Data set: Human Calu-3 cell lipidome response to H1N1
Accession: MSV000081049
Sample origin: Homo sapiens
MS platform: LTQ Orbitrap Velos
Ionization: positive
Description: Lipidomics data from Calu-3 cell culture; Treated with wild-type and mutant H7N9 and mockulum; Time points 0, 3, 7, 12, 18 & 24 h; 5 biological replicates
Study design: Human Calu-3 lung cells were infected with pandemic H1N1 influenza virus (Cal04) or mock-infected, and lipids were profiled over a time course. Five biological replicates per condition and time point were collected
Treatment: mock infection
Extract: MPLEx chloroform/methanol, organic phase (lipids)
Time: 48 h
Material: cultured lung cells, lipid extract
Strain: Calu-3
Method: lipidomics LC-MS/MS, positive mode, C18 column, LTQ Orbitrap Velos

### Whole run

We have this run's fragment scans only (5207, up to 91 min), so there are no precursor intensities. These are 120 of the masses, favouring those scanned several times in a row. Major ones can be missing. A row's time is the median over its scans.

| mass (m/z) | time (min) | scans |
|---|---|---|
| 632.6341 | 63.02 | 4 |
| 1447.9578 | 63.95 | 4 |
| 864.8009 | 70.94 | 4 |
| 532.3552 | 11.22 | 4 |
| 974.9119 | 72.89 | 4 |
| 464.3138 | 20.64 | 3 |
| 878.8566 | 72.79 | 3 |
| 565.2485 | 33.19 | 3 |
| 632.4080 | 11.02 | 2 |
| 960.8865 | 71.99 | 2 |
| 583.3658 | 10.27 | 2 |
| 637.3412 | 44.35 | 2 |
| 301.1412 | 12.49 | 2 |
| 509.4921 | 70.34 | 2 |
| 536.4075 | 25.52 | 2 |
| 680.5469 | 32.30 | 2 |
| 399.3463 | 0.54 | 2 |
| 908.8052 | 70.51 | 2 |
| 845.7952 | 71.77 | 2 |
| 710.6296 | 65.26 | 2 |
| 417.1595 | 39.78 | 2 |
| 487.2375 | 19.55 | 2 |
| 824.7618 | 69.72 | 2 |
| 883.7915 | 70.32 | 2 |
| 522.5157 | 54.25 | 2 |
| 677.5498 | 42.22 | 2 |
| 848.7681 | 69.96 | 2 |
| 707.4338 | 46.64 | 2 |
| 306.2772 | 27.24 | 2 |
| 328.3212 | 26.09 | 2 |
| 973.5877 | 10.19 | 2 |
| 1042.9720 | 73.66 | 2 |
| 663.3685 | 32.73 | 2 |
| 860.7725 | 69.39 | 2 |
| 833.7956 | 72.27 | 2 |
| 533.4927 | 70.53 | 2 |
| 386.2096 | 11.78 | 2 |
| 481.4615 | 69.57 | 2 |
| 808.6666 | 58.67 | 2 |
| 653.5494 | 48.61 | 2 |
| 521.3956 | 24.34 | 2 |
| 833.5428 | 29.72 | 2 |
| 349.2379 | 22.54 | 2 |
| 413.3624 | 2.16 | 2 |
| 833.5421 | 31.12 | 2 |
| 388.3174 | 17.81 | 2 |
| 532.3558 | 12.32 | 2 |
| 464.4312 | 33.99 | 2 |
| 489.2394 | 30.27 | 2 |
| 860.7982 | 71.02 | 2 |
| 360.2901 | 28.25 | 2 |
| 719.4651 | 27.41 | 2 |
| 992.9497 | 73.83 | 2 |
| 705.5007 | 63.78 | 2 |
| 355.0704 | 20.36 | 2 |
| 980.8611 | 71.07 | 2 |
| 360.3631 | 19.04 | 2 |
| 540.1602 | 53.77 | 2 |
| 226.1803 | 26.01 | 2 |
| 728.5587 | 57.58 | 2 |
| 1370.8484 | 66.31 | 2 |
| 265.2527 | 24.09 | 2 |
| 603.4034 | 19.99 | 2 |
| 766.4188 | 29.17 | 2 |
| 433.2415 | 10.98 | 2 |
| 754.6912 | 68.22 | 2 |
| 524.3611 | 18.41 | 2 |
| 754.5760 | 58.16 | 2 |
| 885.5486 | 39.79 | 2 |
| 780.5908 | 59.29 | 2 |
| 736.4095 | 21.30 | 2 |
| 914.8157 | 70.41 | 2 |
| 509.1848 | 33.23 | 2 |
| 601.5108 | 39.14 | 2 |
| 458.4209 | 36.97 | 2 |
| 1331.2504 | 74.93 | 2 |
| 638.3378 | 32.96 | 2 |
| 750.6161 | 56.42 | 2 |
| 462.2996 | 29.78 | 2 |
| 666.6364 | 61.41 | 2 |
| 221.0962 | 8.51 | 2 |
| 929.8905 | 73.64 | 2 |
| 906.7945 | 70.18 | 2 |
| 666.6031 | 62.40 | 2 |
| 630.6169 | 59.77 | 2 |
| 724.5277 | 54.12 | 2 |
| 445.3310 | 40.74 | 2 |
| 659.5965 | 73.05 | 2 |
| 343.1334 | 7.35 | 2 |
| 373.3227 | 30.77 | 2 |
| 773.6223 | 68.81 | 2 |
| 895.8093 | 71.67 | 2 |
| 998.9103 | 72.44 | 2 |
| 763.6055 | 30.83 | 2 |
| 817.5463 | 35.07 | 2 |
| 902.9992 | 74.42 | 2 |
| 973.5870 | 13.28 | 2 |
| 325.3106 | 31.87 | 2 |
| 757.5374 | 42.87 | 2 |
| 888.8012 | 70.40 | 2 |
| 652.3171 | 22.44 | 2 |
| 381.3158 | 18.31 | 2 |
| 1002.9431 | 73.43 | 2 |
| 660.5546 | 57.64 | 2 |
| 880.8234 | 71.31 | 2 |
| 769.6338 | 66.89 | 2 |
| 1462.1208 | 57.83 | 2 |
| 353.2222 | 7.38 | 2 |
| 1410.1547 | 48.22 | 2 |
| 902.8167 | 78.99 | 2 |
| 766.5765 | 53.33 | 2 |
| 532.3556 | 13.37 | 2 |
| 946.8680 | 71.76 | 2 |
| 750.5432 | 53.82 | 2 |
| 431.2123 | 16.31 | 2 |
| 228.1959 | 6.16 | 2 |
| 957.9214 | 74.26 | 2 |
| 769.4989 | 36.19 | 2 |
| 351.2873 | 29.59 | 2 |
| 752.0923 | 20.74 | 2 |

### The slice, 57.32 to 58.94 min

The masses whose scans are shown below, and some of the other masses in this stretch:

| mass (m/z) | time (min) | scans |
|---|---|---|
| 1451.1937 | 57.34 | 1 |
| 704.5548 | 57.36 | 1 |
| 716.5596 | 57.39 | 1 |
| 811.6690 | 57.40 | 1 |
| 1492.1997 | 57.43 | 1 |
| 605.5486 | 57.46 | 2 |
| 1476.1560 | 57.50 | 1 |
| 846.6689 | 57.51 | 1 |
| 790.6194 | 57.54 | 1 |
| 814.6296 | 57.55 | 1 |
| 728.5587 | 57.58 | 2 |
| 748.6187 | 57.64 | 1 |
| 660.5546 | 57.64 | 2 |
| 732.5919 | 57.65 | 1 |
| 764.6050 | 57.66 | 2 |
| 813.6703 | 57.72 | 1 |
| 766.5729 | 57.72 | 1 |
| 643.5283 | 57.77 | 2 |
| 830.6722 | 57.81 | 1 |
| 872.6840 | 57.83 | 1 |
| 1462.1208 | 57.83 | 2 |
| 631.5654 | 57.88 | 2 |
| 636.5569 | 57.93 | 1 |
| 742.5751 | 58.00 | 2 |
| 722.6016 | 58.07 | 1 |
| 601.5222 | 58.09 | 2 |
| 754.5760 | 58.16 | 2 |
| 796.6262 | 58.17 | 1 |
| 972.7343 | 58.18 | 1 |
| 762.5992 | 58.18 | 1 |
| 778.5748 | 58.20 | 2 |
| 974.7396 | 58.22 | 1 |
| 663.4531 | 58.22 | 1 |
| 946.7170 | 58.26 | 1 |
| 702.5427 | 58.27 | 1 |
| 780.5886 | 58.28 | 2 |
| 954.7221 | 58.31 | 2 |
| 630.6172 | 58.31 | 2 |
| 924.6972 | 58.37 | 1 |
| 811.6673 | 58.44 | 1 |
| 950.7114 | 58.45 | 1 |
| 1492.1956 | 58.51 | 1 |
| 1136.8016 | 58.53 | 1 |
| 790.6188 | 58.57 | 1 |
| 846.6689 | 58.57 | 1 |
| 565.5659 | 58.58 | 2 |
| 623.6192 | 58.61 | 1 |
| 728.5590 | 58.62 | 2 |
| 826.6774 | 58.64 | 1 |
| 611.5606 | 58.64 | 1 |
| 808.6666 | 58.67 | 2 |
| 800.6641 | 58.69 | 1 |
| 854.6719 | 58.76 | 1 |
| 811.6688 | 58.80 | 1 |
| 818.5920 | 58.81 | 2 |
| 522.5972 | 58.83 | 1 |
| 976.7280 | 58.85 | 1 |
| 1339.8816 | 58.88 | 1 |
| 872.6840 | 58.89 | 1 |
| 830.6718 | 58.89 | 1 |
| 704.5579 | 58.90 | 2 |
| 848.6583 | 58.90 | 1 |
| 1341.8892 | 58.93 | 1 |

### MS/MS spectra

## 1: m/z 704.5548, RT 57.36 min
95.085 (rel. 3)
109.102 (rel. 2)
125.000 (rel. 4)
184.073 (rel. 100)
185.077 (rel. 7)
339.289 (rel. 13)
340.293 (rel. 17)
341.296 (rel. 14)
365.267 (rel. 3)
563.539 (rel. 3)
ether phosphatidylcholine; PC O-31:1; C39H78NO7P; [M+H]+.
Peak assignments: 339.289 C21H39O3+; 184.073 C5H15NO4P+; 125.000 C2H6O4P+

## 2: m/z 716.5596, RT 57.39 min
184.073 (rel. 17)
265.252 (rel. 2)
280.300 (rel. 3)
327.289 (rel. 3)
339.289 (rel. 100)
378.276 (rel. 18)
Likely formula C40H78NO7P ([M+H]+, ion C40H79NO7P+).
Peak assignments: 378.276 C19H41NO4P+; 339.289 C21H39O3+; 184.073 C5H15NO4P+

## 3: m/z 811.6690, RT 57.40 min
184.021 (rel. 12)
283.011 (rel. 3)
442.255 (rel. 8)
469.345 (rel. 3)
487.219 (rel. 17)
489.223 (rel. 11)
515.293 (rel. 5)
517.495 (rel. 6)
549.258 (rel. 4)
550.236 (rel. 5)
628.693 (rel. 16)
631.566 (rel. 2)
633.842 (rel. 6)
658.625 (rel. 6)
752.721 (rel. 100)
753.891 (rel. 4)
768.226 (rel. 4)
Tentative composition C47H92N2O6P+. A better scan would help confirm this. Some main peaks are unassigned, so the spectrum may be mixed.

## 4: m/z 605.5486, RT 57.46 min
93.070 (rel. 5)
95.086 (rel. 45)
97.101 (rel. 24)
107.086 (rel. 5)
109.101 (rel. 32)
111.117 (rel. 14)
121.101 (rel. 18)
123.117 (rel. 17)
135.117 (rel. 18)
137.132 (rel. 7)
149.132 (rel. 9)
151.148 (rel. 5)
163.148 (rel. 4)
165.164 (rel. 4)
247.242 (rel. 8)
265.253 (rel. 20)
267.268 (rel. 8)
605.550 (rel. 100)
Composition C39H73O4+; not identified further. Class: Glycerolipids.
Peak assignments: 605.550 precursor; 267.268 C18H35O+; 265.253 C18H33O+; 247.242 C18H31+; 165.164 C12H21+; 163.148 C12H19+; 151.148 C11H19+; 149.132 C11H17+; 137.132 C10H17+; 135.117 C10H15+; 123.117 C9H15+; 121.101 C9H13+; 111.117 C8H15+; 109.101 C8H13+; 107.086 C8H11+; 97.101 C7H13+; 95.086 C7H11+; 93.070 C7H9+

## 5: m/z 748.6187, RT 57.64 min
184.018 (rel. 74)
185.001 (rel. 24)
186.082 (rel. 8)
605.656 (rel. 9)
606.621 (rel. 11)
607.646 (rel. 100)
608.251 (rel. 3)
Tentative composition C42H87NO7P+. A better scan would help confirm this.

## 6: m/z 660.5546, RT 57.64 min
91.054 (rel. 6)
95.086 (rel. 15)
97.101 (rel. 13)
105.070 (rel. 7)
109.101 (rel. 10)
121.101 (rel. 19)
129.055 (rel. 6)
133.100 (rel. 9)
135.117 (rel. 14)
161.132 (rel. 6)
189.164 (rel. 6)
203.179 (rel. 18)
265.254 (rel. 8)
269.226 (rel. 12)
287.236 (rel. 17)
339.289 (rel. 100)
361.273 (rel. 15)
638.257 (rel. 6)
Tentative composition C41H74NO5+.
Peak assignments: 361.273 C23H37O3+; 339.289 C21H39O3+; 287.236 C20H31O+; 269.226 C20H29+; 203.179 C15H23+; 189.164 C14H21+; 161.132 C12H17+; 135.117 C10H15+; 133.100 C10H13+; 129.055 C6H9O3+; 121.101 C9H13+; 109.101 C8H13+; 105.070 C8H9+; 97.101 C7H13+; 95.086 C7H11+; 91.054 C7H7+

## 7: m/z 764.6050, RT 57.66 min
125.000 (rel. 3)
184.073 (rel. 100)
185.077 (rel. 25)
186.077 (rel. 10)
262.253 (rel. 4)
Tentative composition C42H85NO8P+. What was isolated is the M+2 isotope of that ion.

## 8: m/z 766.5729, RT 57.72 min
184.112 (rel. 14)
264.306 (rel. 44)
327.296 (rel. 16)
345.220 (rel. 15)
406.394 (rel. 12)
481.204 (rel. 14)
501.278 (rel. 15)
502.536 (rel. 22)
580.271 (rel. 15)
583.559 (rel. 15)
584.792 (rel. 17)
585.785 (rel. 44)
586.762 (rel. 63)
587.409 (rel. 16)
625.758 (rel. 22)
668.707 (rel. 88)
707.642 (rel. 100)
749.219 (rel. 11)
Tentative composition C44H81NO7P+. A better scan would help confirm this.

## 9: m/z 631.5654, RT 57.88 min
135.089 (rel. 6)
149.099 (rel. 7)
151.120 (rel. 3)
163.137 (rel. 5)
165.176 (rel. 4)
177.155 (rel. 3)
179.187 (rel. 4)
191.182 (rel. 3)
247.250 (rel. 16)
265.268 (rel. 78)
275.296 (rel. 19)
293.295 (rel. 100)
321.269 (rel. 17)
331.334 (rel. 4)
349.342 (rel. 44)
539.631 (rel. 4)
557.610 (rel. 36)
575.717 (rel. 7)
Composition C41H75O4+; not identified further. A better scan would help confirm this.

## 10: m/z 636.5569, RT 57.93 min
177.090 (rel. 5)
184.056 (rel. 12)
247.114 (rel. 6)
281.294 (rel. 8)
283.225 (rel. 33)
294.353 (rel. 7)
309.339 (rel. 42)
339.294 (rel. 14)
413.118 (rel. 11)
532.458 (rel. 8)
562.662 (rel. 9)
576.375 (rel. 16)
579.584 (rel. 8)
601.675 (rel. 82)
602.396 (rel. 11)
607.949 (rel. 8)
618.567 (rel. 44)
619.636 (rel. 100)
Tentative composition C39H74NO5+.

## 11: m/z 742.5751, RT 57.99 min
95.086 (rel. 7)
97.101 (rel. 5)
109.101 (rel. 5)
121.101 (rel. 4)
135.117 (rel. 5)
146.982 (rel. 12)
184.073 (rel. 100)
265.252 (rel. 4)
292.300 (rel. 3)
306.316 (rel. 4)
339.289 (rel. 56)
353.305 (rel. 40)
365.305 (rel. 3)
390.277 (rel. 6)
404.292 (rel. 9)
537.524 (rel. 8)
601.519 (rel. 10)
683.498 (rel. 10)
Tentative composition C42H81NO7P+.
Peak assignments: 683.498 C39H72O7P+ loss of C3H9N; 601.519 C39H69O4+; 537.524 C35H69O3+; 404.292 C21H43NO4P+; 353.305 C22H41O3+; 339.289 C21H39O3+; 306.316 C21H40N+; 184.073 C5H15NO4P+; 135.117 C10H15+; 121.101 C9H13+; 109.101 C8H13+; 97.101 C7H13+; 95.086 C7H11+

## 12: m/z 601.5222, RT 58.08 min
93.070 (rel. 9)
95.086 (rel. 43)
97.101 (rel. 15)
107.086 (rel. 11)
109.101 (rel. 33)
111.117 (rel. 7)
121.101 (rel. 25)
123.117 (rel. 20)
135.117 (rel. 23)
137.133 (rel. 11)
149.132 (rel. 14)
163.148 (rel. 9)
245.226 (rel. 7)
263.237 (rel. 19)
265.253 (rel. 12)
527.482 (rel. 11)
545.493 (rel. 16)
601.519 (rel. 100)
Likely formula C39H70O5 ([M+H-H2O]+, ion C39H69O4+).
Peak assignments: 601.519 precursor; 545.493 C36H65O3+ loss of C3H4O; 527.482 C36H63O2+ loss of C3H6O2; 265.253 C18H33O+; 263.237 C18H31O+; 245.226 C18H29+; 163.148 C12H19+; 149.132 C11H17+; 137.133 C10H17+; 135.117 C10H15+; 123.117 C9H15+; 121.101 C9H13+; 111.117 C8H15+; 109.101 C8H13+; 107.086 C8H11+; 97.101 C7H13+; 95.086 C7H11+; 93.070 C7H9+

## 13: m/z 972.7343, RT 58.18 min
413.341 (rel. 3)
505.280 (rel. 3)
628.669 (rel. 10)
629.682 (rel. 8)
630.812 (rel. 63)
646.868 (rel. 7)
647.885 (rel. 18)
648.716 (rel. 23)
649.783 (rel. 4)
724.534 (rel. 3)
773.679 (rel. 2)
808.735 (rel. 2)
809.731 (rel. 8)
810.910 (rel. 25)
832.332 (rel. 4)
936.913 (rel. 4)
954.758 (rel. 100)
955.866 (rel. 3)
Tentative composition C54H102NO13+. A better scan would help confirm this. Some main peaks are unassigned, so the spectrum may be mixed.

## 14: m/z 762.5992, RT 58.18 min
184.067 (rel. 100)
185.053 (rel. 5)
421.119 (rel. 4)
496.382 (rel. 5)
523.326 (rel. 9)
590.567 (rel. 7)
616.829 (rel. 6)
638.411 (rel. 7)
Tentative composition C42H85NO8P+. Some main peaks are unassigned, so the spectrum may be mixed.

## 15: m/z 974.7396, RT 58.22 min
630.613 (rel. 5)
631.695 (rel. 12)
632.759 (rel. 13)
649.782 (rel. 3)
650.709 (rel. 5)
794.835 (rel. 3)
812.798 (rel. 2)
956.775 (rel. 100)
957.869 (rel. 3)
Composition C54H102NO13+; not identified further. What was isolated is the M+2 isotope of that ion.

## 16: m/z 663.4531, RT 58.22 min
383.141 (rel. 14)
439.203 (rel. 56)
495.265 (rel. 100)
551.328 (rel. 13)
[M+H]+ of C42H63O4P; probably Tris(2,4-di-tert-butylphenyl)phosphate, CC(C)(C)c1ccc(OP(=O)(Oc2ccc(C(C)(C)C)cc2C(C)(C)C)Oc2ccc(C(C)(C)C)cc2C(C)(C)C)c(C(C)(C)C)c1 or a near isomer.
Peak assignments: 551.328 C34H48O4P+; 495.265 C30H40O4P+; 439.203 C26H32O4P+; 383.141 C22H24O4P+
Structure candidates for C42H63O4P [M+H]+, most likely first: Tris(2,4-di-tert-butylphenyl)phosphate, CC(C)(C)c1ccc(OP(=O)(Oc2ccc(C(C)(C)C)cc2C(C)(C)C)Oc2ccc(C(C)(C)C)cc2C(C)(C)C)c(C(C)(C)C)c1, p=0.43; tris(3,5-ditert-butylphenyl) phosphate, CC(C)(C)c1cc(OP(=O)(Oc2cc(C(C)(C)C)cc(C(C)(C)C)c2)Oc2cc(C(C)(C)C)cc(C(C)(C)C)c2)cc(C(C)(C)C)c1, p=0.03; none of these, p=0.54

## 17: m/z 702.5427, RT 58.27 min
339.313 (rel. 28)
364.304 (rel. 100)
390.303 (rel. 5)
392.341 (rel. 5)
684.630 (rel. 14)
Tentative composition C39H77NO7P+. A better scan would help confirm this.

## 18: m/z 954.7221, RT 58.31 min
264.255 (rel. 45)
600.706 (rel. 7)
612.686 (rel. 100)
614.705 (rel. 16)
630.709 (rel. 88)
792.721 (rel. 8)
Composition C54H100NO12+; not identified further. A better scan would help confirm this.

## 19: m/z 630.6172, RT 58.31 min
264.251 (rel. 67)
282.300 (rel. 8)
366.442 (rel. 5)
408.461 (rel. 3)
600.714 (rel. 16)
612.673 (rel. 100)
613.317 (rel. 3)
Composition C42H80NO2+; not identified further. A better scan would help confirm this. Some main peaks are unassigned, so the spectrum may be mixed.

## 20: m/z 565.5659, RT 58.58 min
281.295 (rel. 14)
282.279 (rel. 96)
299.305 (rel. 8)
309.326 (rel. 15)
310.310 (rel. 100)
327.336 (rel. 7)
[M+H]+ of C36H72N2O2; a weak lead is N-[2-(hexadecanoylamino)ethyl]octadecanamide, CCCCCCCCCCCCCCCCCC(=O)NCCNC(=O)CCCCCCCCCCCCCCC or something close to it.
Peak assignments: 327.336 C20H43N2O+; 310.310 C20H40NO+; 309.326 C20H41N2+; 299.305 C18H39N2O+; 282.279 C18H36NO+; 281.295 C18H37N2+
Structure candidates for C36H72N2O2 [M+H]+, most likely first: N-[2-(hexadecanoylamino)ethyl]octadecanamide, CCCCCCCCCCCCCCCCCC(=O)NCCNC(=O)CCCCCCCCCCCCCCC, p=0.44; none of these, p=0.56

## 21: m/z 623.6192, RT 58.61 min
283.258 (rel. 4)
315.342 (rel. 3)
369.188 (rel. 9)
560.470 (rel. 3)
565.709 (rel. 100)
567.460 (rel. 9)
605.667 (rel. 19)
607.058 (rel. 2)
Reads as inorganic or metal-containing ion. A better scan would help confirm this.

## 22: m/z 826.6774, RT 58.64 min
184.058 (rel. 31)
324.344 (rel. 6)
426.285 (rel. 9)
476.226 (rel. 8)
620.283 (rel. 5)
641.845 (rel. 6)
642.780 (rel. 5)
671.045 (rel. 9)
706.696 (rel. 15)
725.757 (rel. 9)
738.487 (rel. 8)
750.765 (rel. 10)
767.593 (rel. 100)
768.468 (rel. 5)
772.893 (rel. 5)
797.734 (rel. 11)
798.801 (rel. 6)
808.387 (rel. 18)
Tentative composition C48H92NO9+. Another ion of the same compound would help confirm this.

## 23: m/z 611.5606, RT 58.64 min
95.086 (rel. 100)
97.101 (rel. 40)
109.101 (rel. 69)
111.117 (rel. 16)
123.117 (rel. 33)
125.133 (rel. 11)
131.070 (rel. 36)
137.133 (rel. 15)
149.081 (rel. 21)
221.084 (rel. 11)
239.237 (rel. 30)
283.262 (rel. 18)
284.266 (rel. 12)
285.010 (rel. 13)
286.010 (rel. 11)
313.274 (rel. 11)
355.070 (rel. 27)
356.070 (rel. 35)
Tentative composition C38H75O5+.
Peak assignments: 313.274 C19H37O3+; 283.262 C18H35O2+; 239.237 C16H31O+; 149.081 C6H13O4+; 137.133 C10H17+; 131.070 C6H11O3+; 125.133 C9H17+; 123.117 C9H15+; 111.117 C8H15+; 109.101 C8H13+; 97.101 C7H13+; 95.086 C7H11+

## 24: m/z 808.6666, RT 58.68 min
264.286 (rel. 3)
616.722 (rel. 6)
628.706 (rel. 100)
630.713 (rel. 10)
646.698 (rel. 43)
Composition C48H90NO8+; not identified further. A better scan would help confirm this. Some main peaks are unassigned, so the spectrum may be mixed.

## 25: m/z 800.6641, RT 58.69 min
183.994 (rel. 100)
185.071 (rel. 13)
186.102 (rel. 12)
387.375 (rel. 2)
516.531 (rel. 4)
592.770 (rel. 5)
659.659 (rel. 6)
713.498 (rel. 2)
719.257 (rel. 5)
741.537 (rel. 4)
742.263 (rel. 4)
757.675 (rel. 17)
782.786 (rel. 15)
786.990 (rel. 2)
Tentatively the lipid SM 40:3;O2 (C45H87N2O6P, [M+NH4]+). A better scan would help confirm this.
Peak assignments: 186.102 C11H12N3+; 185.071 C11H9N2O+

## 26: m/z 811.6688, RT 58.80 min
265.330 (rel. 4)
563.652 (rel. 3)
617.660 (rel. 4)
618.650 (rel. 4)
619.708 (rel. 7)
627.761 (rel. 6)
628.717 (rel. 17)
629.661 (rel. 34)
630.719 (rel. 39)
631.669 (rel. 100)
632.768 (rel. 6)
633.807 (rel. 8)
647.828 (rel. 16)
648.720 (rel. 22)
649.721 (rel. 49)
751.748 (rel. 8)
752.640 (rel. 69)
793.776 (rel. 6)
Tentative composition C47H92N2O6P+.

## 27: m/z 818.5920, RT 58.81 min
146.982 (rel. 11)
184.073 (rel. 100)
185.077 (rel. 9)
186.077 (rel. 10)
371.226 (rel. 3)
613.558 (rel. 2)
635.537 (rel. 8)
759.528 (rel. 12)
Tentatively the lipid PC 36:2;O2 (C44H84NO10P, [M+H]+). The call may need more than this one scan.
Peak assignments: 184.073 C5H15NO4P+

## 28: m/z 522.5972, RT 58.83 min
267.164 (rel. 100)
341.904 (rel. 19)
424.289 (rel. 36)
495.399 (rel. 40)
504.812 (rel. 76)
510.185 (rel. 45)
Tentative composition C36H76N+.

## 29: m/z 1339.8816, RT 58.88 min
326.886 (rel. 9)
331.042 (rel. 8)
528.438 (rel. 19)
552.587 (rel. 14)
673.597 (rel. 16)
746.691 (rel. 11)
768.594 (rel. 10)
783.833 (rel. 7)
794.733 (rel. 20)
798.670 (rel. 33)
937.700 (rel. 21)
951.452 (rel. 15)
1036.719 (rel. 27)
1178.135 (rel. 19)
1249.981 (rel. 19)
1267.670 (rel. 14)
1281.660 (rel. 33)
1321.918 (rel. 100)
Tentative composition C68H127N2O23+. Another ion of the same compound would help confirm this. Some main peaks are unassigned, so the spectrum may be mixed.

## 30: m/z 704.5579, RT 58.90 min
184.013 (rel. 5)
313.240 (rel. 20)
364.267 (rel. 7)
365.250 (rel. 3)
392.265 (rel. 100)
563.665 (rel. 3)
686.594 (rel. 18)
Tentative composition C39H79NO7P+. A better scan would help confirm this.

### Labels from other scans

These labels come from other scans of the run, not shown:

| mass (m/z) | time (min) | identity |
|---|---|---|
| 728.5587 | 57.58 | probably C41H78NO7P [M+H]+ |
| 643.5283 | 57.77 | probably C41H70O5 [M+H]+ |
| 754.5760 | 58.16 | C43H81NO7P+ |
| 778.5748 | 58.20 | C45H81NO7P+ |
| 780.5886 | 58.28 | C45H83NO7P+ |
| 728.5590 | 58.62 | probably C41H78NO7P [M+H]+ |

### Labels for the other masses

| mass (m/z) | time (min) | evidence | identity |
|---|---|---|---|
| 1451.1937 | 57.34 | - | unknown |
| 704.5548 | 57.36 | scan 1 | PC O-31:1, C39H78NO7P [M+H]+ |
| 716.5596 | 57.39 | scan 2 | probably C40H78NO7P [M+H]+ |
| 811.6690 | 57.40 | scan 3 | tentatively C47H92N2O6P+ (the spectrum may be mixed) |
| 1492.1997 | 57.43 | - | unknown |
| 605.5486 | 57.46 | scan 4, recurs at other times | C39H73O4+ (perhaps background, or a peak's tail) |
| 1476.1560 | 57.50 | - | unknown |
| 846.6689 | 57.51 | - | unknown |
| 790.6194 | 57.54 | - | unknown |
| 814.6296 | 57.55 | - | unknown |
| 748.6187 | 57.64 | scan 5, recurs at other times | tentatively C42H87NO7P+ (perhaps background, or a peak's tail) |
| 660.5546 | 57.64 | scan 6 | tentatively C41H74NO5+ |
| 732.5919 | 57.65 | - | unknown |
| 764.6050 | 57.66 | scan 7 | perhaps an isotope peak of C42H85NO8P+ |
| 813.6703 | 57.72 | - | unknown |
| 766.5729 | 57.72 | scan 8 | tentatively C44H81NO7P+ |
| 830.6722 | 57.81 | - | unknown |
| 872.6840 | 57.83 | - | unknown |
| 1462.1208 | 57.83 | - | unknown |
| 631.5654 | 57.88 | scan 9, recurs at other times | probably C41H75O4+ (perhaps background, or a peak's tail) |
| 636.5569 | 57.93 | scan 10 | tentatively C39H74NO5+ |
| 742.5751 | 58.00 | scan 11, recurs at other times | tentatively C42H81NO7P+ (perhaps background, or a peak's tail) |
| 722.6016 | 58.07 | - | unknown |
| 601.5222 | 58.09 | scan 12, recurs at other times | probably C39H70O5 [M+H-H2O]+ (perhaps background, or a peak's tail) |
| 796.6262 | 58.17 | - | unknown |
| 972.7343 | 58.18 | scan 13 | tentatively C54H102NO13+ (the spectrum may be mixed) |
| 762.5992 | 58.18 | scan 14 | tentatively C42H85NO8P+ (the spectrum may be mixed) |
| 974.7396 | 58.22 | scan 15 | perhaps an isotope peak of C54H102NO13+ |
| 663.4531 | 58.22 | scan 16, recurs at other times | likely Tris(2,4-di-tert-butylphenyl)phosphate or an isomer, C42H63O4P [M+H]+, usually a lab contaminant (perhaps background, or a peak's tail) |
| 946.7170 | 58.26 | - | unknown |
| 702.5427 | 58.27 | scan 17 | tentatively C39H77NO7P+ |
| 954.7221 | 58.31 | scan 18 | probably C54H100NO12+ |
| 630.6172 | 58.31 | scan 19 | probably C42H80NO2+ (the spectrum may be mixed) |
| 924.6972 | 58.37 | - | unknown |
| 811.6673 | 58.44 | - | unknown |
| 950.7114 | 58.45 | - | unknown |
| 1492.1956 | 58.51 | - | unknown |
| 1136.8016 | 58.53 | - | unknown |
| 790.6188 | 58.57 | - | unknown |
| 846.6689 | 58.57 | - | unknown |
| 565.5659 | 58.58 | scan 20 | tentatively N-[2-(hexadecanoylamino)ethyl]octadecanamide or an isomer, C36H72N2O2 [M+H]+, usually a lab contaminant |
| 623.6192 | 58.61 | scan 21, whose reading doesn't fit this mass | unknown |
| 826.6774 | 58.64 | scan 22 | tentatively C48H92NO9+ |
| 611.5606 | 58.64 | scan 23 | tentatively C38H75O5+ |
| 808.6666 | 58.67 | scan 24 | probably C48H90NO8+ (the spectrum may be mixed) |
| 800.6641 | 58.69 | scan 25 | tentatively SM 40:3;O2, C45H87N2O6P [M+NH4]+ |
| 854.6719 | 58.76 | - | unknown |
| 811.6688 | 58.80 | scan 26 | tentatively C47H92N2O6P+ |
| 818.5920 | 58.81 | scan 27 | tentatively PC 36:2;O2, C44H84NO10P [M+H]+ |
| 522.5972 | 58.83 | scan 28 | tentatively C36H76N+ |
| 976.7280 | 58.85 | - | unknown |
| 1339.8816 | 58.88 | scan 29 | tentatively C68H127N2O23+ (the spectrum may be mixed) |
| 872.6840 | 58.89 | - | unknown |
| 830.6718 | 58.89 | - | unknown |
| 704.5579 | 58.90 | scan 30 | tentatively C39H79NO7P+ |
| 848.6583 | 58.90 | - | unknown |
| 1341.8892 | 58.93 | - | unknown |